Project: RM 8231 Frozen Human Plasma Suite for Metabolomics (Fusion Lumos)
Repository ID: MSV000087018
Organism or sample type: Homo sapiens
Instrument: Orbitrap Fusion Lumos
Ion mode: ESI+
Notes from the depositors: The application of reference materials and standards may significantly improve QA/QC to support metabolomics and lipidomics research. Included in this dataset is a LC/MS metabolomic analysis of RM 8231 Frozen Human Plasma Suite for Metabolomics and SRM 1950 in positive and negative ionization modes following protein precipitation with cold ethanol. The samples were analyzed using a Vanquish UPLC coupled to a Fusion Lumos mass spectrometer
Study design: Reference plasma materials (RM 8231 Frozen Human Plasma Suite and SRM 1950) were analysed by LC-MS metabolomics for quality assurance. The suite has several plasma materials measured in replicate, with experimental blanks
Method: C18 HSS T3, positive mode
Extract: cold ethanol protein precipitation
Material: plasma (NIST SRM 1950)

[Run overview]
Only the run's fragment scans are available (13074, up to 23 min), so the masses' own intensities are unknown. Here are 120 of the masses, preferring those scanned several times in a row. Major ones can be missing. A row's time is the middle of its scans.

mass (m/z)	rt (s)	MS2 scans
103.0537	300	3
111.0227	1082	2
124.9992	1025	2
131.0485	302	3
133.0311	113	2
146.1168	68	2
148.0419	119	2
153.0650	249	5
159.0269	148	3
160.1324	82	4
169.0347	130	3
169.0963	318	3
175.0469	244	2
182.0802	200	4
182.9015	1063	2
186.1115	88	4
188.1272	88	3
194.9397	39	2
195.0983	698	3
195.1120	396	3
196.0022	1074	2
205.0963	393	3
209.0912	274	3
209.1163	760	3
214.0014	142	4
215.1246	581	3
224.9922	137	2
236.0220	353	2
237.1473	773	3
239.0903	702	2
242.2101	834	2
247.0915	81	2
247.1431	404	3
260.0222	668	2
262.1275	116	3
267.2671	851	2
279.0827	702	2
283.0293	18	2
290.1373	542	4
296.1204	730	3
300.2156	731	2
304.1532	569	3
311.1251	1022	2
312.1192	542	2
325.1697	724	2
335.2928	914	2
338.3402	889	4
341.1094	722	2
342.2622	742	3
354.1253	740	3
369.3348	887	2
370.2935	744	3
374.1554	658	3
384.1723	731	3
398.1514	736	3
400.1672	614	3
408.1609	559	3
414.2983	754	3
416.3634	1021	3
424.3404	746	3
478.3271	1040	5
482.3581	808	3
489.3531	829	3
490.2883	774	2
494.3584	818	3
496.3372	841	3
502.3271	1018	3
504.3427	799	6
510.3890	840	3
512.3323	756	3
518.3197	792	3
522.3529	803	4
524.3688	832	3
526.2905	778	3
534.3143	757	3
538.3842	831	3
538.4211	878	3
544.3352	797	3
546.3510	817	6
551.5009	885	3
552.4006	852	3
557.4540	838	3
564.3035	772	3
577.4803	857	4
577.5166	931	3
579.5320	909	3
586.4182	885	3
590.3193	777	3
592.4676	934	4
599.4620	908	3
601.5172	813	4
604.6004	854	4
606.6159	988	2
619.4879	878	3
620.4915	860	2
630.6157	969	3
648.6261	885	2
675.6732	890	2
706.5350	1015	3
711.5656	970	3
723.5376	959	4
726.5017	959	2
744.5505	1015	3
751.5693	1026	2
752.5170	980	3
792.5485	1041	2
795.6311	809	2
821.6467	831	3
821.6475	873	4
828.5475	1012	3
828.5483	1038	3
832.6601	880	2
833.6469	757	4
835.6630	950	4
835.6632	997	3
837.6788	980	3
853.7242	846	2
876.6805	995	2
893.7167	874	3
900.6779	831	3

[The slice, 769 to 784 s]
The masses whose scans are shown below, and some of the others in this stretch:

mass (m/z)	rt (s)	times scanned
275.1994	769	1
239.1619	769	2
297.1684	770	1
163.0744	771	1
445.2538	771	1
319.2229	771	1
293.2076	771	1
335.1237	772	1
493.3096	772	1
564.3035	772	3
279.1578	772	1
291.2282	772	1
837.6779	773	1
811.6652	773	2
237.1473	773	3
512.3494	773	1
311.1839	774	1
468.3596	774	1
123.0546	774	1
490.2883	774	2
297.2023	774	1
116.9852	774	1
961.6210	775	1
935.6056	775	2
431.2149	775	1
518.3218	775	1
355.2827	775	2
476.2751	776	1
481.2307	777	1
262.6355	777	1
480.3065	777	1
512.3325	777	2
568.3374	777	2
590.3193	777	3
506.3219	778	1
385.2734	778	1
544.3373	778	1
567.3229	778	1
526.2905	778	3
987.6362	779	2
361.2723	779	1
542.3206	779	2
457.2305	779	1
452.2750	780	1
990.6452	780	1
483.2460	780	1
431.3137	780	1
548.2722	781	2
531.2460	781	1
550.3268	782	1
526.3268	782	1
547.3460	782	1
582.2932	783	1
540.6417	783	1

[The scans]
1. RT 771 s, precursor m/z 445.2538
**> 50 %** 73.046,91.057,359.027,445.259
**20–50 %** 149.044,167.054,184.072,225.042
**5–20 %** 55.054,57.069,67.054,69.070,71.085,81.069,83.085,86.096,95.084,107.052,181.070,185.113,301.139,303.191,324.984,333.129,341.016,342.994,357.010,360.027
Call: Likely siloxane background ion.

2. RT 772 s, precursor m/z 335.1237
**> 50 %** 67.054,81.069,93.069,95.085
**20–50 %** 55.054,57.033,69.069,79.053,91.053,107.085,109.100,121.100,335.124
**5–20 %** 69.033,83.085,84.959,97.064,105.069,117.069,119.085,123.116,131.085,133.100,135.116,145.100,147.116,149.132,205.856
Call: Ion C19H20NaO4+, likely [M+Na]+ of C19H20O4; structure open. This ion alone may not settle the call.
Assigned peaks:
- 55.054 = C4H7+
- 57.033 = C3H5O+
- 67.054 = C5H7+
- 69.033 = C4H5O+
- 69.069 = C5H9+
- 79.053 = C6H7+
- 81.069 = C6H9+
- 83.085 = C6H11+
- 91.053 = C7H7+
- 93.069 = C7H9+
- 95.085 = C7H11+
- 97.064 = C6H9O+
- 105.069 = C8H9+
- 107.085 = C8H11+
- 109.100 = C8H13+
- 117.069 = C9H9+
- 119.085 = C9H11+
- 121.100 = C9H13+
- 123.116 = C9H15+
- 131.085 = C10H11+
- 133.100 = C10H13+
- 135.116 = C10H15+
- 145.100 = C11H13+
- 147.116 = C11H15+
- 149.132 = C11H17+
- 335.124 = precursor

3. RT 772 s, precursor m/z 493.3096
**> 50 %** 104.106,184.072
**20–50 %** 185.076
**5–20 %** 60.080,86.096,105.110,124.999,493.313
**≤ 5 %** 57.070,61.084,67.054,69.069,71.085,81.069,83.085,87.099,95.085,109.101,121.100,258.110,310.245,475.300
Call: A weak lead: LPC 16:2, C24H46NO7P, [M+H]+. What was isolated is the M+1 isotope of that ion.

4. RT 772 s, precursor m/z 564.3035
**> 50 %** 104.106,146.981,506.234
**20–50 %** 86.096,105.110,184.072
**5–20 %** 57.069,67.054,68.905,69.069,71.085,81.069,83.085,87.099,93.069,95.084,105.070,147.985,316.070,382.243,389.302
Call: A weak lead: LPC 20:5, C28H48NO7P, [M+Na]+.
Assigned peaks:
- 57.069 = C4H9+
- 67.054 = C5H7+
- 69.069 = C5H9+
- 71.085 = C5H11+
- 81.069 = C6H9+
- 83.085 = C6H11+
- 86.096 = C5H12N+
- 93.069 = C7H9+
- 95.084 = C7H11+
- 104.106 = C5H14NO+
- 105.070 = C8H9+
- 146.981 = C2H5NaO4P+
- 389.302 = C25H41O3+

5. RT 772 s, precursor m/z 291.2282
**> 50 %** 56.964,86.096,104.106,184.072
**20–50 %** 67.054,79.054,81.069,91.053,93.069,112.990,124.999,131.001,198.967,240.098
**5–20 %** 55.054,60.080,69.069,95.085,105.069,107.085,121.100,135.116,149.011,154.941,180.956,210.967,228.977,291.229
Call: Low-mass fragments fit 104.106 C5H14NO+, 95.085 C7H11+, 91.053 C7H7+, 86.096 C5H12N+, 81.069 C6H9+, 79.054 C6H7+, 69.069 C5H9+, 67.054 C5H7+, 60.080 C3H10N+, 55.054 C4H7+. Commonly read as 104.106 (choline), 91.053 (benzyl or tropylium), though other structures fit. No formula scored well. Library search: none.

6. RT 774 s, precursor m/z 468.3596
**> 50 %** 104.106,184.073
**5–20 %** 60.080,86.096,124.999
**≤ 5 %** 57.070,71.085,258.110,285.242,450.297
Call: Low-mass fragments fit 104.106 C5H14NO+, 86.096 C5H12N+, 60.080 C3H10N+. Commonly read as 104.106 (choline), though other structures fit. No formula scored well. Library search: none.

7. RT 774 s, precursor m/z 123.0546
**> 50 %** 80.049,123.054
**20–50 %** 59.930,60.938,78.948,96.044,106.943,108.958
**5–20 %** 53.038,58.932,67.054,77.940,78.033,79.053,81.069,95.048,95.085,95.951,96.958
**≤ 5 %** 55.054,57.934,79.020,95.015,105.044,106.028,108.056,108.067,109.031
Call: Nicotinamide, NC(=O)c1cccnc1; C6H6N2O, [M+H]+. No standard was run.

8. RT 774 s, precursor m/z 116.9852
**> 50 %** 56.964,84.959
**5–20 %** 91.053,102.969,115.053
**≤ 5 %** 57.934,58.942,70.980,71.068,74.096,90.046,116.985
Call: Likely inorganic or metal-containing ion.

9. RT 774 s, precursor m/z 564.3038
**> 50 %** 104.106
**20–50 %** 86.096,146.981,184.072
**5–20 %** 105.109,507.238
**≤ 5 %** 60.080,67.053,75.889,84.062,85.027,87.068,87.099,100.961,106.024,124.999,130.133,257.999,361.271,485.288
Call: A weak lead: LPC 20:5, C28H48NO7P, [M+Na]+.
Assigned peaks:
- 60.080 = C3H10N+
- 86.096 = C5H12N+
- 104.106 = C5H14NO+
- 146.981 = C2H5NaO4P+

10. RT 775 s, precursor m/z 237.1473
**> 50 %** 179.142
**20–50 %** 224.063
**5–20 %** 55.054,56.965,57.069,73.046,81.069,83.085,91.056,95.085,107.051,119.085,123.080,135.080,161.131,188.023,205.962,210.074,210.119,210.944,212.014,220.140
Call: Ion C14H21O3+, likely [M+H]+ of C14H20O3; structure open.
Assigned peaks:
- 55.054 = C4H7+
- 57.069 = C4H9+
- 81.069 = C6H9+
- 83.085 = C6H11+
- 95.085 = C7H11+
- 119.085 = C9H11+
- 123.080 = C8H11O+
- 135.080 = C9H11O+
- 161.131 = C12H17+ (loss of C2H4O3)
- 179.142 = C12H19O+ (loss of C2H2O2)

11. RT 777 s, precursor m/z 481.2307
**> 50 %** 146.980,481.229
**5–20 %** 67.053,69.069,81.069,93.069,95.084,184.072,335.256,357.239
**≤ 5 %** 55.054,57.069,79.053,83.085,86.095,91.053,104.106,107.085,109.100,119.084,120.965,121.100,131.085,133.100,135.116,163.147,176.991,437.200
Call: Ion formula probably C23H39NaO7P+.
Candidates for C23H39O7P [M+Na]+, with the chance of each:
- 10% CCC=CCC=CCC=CCCCCCCCC(=O)OCC(O)COP1(=O)OCCO1 (in silico)
- 90% not listed
Assigned peaks:
- 55.054 = C4H7+
- 67.053 = C5H7+
- 69.069 = C5H9+
- 79.053 = C6H7+
- 81.069 = C6H9+
- 93.069 = C7H9+
- 95.084 = C7H11+
- 107.085 = C8H11+
- 109.100 = C8H13+
- 121.100 = C9H13+
- 146.980 = C2H5NaO4P+
- 176.991 = C3H7NaO5P+
- 335.256 = C21H35O3+
- 481.229 = precursor

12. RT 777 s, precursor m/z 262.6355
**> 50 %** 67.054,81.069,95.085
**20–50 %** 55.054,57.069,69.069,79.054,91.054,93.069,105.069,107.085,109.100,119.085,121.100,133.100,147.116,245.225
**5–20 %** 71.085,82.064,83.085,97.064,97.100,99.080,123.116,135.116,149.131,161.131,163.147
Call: Low-mass fragments fit 57.069 C4H9+, 55.054 C4H7+. No formula scored well. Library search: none.

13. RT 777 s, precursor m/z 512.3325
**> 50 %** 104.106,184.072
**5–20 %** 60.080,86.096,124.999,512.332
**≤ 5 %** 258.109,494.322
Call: A weak lead: LPC 16:0;O, C24H50NO8P, [M+H]+.
Assigned peaks:
- 60.080 = C3H10N+
- 86.096 = C5H12N+
- 104.106 = C5H14NO+
- 124.999 = C2H6O4P+
- 184.072 = C5H15NO4P+
- 512.332 = precursor

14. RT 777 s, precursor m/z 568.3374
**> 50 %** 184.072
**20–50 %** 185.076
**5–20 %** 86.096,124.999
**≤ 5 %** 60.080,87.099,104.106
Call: LPC 22:6, C30H50NO7P, [M+H]+; lysophosphatidylcholine by its class-specific fragments.
Assigned peaks:
- 86.096 = C5H12N+
- 124.999 = C2H6O4P+
- 184.072 = C5H15NO4P+

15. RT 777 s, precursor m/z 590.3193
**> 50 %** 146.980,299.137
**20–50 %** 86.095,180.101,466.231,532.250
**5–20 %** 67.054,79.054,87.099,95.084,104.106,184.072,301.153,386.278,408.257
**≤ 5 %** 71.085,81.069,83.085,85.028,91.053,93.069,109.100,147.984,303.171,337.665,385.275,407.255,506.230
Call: Appears at about the same time as scan 14, and the two masses fit one molecule, C30H50NO7P, as [M+H]+ there and [M+Na]+ here. A weak lead: LPC 22:6, C30H50NO7P, [M+Na]+. A better scan would help confirm this.
Assigned peaks:
- 67.054 = C5H7+
- 79.054 = C6H7+
- 81.069 = C6H9+
- 83.085 = C6H11+
- 85.028 = C4H5O2+
- 86.095 = C5H12N+
- 93.069 = C7H9+
- 95.084 = C7H11+
- 104.106 = C5H14NO+
- 146.980 = C2H5NaO4P+
- 180.101 = C10H14NO2+
- 303.171 = C15H28O4P+
- 466.231 = C24H37NO6P+

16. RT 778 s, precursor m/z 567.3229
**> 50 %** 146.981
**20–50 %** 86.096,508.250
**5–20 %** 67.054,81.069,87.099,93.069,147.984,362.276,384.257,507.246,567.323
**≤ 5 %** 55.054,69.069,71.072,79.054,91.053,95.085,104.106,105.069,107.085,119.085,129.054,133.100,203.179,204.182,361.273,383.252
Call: Low-mass fragments fit 93.069 C7H9+, 86.096 C5H12N+, 81.069 C6H9+, 67.054 C5H7+. No formula scored well. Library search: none.

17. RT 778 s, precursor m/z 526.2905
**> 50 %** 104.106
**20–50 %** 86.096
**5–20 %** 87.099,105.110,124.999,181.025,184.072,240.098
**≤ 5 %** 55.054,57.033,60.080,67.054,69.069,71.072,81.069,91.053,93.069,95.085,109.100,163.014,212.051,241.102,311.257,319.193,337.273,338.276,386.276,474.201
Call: Ion C27H45NO7P+, likely [M+H]+ of C27H44NO7P; structure open. A better scan would help confirm this.
Assigned peaks:
- 67.054 = C5H7+
- 86.096 = C5H12N+
- 104.106 = C5H14NO+
- 124.999 = C2H6O4P+
- 181.025 = C5H10O5P+
- 184.072 = C5H15NO4P+
- 240.098 = C8H19NO5P+

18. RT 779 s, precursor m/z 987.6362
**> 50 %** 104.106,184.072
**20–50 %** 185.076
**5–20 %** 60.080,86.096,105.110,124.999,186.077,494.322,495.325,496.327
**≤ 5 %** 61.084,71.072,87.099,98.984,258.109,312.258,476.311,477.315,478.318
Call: Ion formula probably C48H97N2O14P2+. Class: Glycerophospholipids.
Assigned peaks:
- 60.080 = C3H10N+
- 86.096 = C5H12N+
- 104.106 = C5H14NO+
- 124.999 = C2H6O4P+
- 184.072 = C5H15NO4P+
- 495.325 = C23H47N2O9+
- 496.327 = C24H52NO5P2+

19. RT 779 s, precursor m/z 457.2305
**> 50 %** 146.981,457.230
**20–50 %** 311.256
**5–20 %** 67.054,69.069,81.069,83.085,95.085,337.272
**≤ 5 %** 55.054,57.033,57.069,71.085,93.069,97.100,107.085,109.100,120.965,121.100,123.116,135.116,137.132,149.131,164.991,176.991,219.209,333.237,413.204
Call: Low-mass fragments fit 121.100 C9H13+, 95.085 C7H11+, 83.085 C6H11+, 81.069 C6H9+, 69.069 C5H9+, 67.054 C5H7+, 55.054 C4H7+. Formula candidates: C21H39NaO7P+ 0.23. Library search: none.

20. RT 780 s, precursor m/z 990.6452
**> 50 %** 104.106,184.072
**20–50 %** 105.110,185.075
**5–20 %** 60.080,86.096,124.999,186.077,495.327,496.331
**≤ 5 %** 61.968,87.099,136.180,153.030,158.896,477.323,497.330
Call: Low-mass fragments fit 104.106 C5H14NO+, 86.096 C5H12N+, 60.080 C3H10N+. Commonly read as 104.106 (choline), though other structures fit. No formula scored well. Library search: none.

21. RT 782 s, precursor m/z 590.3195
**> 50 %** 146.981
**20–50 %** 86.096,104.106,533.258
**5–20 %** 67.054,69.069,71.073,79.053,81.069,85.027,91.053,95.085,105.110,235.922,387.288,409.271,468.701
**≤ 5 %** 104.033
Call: Appears at about the same time as scan 14, and together they fit one molecule, C30H50NO7P, as [M+H]+ there and [M+Na]+ here. A weak lead: LPC 22:6, C30H50NO7P, [M+Na]+.
Assigned peaks:
- 67.054 = C5H7+
- 69.069 = C5H9+
- 79.053 = C6H7+
- 81.069 = C6H9+
- 85.027 = C4H5O2+
- 86.096 = C5H12N+
- 91.053 = C7H7+
- 95.085 = C7H11+
- 104.033 = C3H6NO3+
- 104.106 = C5H14NO+
- 146.981 = C2H5NaO4P+
- 409.271 = C27H37O3+
- 533.258 = C27H43NaO7P+ (loss of C3H7N)

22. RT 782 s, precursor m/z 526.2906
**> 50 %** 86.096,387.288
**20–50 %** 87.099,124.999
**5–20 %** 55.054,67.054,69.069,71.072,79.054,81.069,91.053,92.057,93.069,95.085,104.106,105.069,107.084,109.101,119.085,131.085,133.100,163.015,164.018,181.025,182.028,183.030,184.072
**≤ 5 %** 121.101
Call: Ion C27H45NO7P+, likely [M+H]+ of C27H44NO7P; structure open. A better scan would help confirm this.
Assigned peaks:
- 55.054 = C4H7+
- 67.054 = C5H7+
- 69.069 = C5H9+
- 79.054 = C6H7+
- 81.069 = C6H9+
- 86.096 = C5H12N+
- 91.053 = C7H7+
- 93.069 = C7H9+
- 95.085 = C7H11+
- 104.106 = C5H14NO+
- 105.069 = C8H9+
- 107.084 = C8H11+
- 109.101 = C8H13+
- 119.085 = C9H11+
- 121.101 = C9H13+
- 124.999 = C2H6O4P+
- 131.085 = C10H11+
- 133.100 = C10H13+
- 163.015 = C5H8O4P+
- 181.025 = C5H10O5P+
- 184.072 = C5H15NO4P+
- 387.288 = C25H39O3+

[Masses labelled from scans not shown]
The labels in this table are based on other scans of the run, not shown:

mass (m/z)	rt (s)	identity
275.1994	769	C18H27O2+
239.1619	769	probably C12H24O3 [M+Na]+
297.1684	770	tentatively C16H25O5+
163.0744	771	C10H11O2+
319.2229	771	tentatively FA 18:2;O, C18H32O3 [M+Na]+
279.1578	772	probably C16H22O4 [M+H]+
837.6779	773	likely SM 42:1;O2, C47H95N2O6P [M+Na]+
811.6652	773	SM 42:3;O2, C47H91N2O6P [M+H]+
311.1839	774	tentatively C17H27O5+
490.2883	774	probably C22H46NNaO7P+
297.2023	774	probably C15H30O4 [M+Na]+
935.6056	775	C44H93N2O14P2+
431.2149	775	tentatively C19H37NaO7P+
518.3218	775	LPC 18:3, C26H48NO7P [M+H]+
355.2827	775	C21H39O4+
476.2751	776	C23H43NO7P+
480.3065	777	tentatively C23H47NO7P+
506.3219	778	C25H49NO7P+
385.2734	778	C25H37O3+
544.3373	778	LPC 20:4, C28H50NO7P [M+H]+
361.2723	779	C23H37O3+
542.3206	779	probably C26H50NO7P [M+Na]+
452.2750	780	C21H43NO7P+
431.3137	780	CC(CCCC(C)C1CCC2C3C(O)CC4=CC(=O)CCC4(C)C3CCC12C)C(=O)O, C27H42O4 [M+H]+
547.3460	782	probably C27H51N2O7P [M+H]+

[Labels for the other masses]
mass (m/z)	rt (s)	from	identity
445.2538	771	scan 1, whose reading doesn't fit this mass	no label
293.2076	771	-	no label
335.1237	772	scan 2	probably C19H20O4 [M+Na]+
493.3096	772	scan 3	perhaps an isotope peak of C24H47NO7P+
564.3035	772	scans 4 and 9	tentatively LPC 20:5, C28H48NO7P [M+Na]+
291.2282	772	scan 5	no label
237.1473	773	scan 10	probably C14H20O3 [M+H]+
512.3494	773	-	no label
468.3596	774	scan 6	no label
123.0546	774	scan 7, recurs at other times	likely Nicotinamide, C6H6N2O [M+H]+ (perhaps background, or a peak's tail)
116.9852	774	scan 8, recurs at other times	probably an inorganic or metal-containing ion (perhaps background, or a peak's tail)
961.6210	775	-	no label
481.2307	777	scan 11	tentatively C23H39NaO7P+
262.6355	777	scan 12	no label
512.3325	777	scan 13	tentatively LPC 16:0;O, C24H50NO8P [M+H]+
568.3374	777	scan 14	LPC 22:6, C30H50NO7P [M+H]+
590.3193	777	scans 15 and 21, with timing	probably [M+Na]+ of the molecule that gives 568.3374 (LPC 22:6)
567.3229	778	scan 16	no label
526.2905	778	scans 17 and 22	probably C27H44NO7P [M+H]+
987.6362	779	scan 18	tentatively C48H97N2O14P2+
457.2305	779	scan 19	no label
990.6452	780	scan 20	no label
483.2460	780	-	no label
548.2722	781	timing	probably [M+Na]+ of the molecule that gives 526.2905 (C27H44NO7P)
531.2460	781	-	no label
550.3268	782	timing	probably [M+H-H2O]+ of the molecule that gives 568.3374 (LPC 22:6)
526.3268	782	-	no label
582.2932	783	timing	probably [M+K]+ of the molecule that gives 544.3373 (LPC 20:4)
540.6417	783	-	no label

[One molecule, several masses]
- At 777 s, 3 masses probably come from one molecule, LPC 22:6 (C30H50NO7P): 568.3374 [M+H]+, 590.3193 [M+Na]+ and 550.3268 [M+H-H2O]+.
- At 778 s, 2 masses probably come from one molecule, LPC 20:4 (C28H50NO7P): 544.3373 [M+H]+ and 582.2932 [M+K]+.
- At 778 s, 2 masses probably come from one molecule, C27H44NO7P: 526.2905 [M+H]+ and 548.2722 [M+Na]+.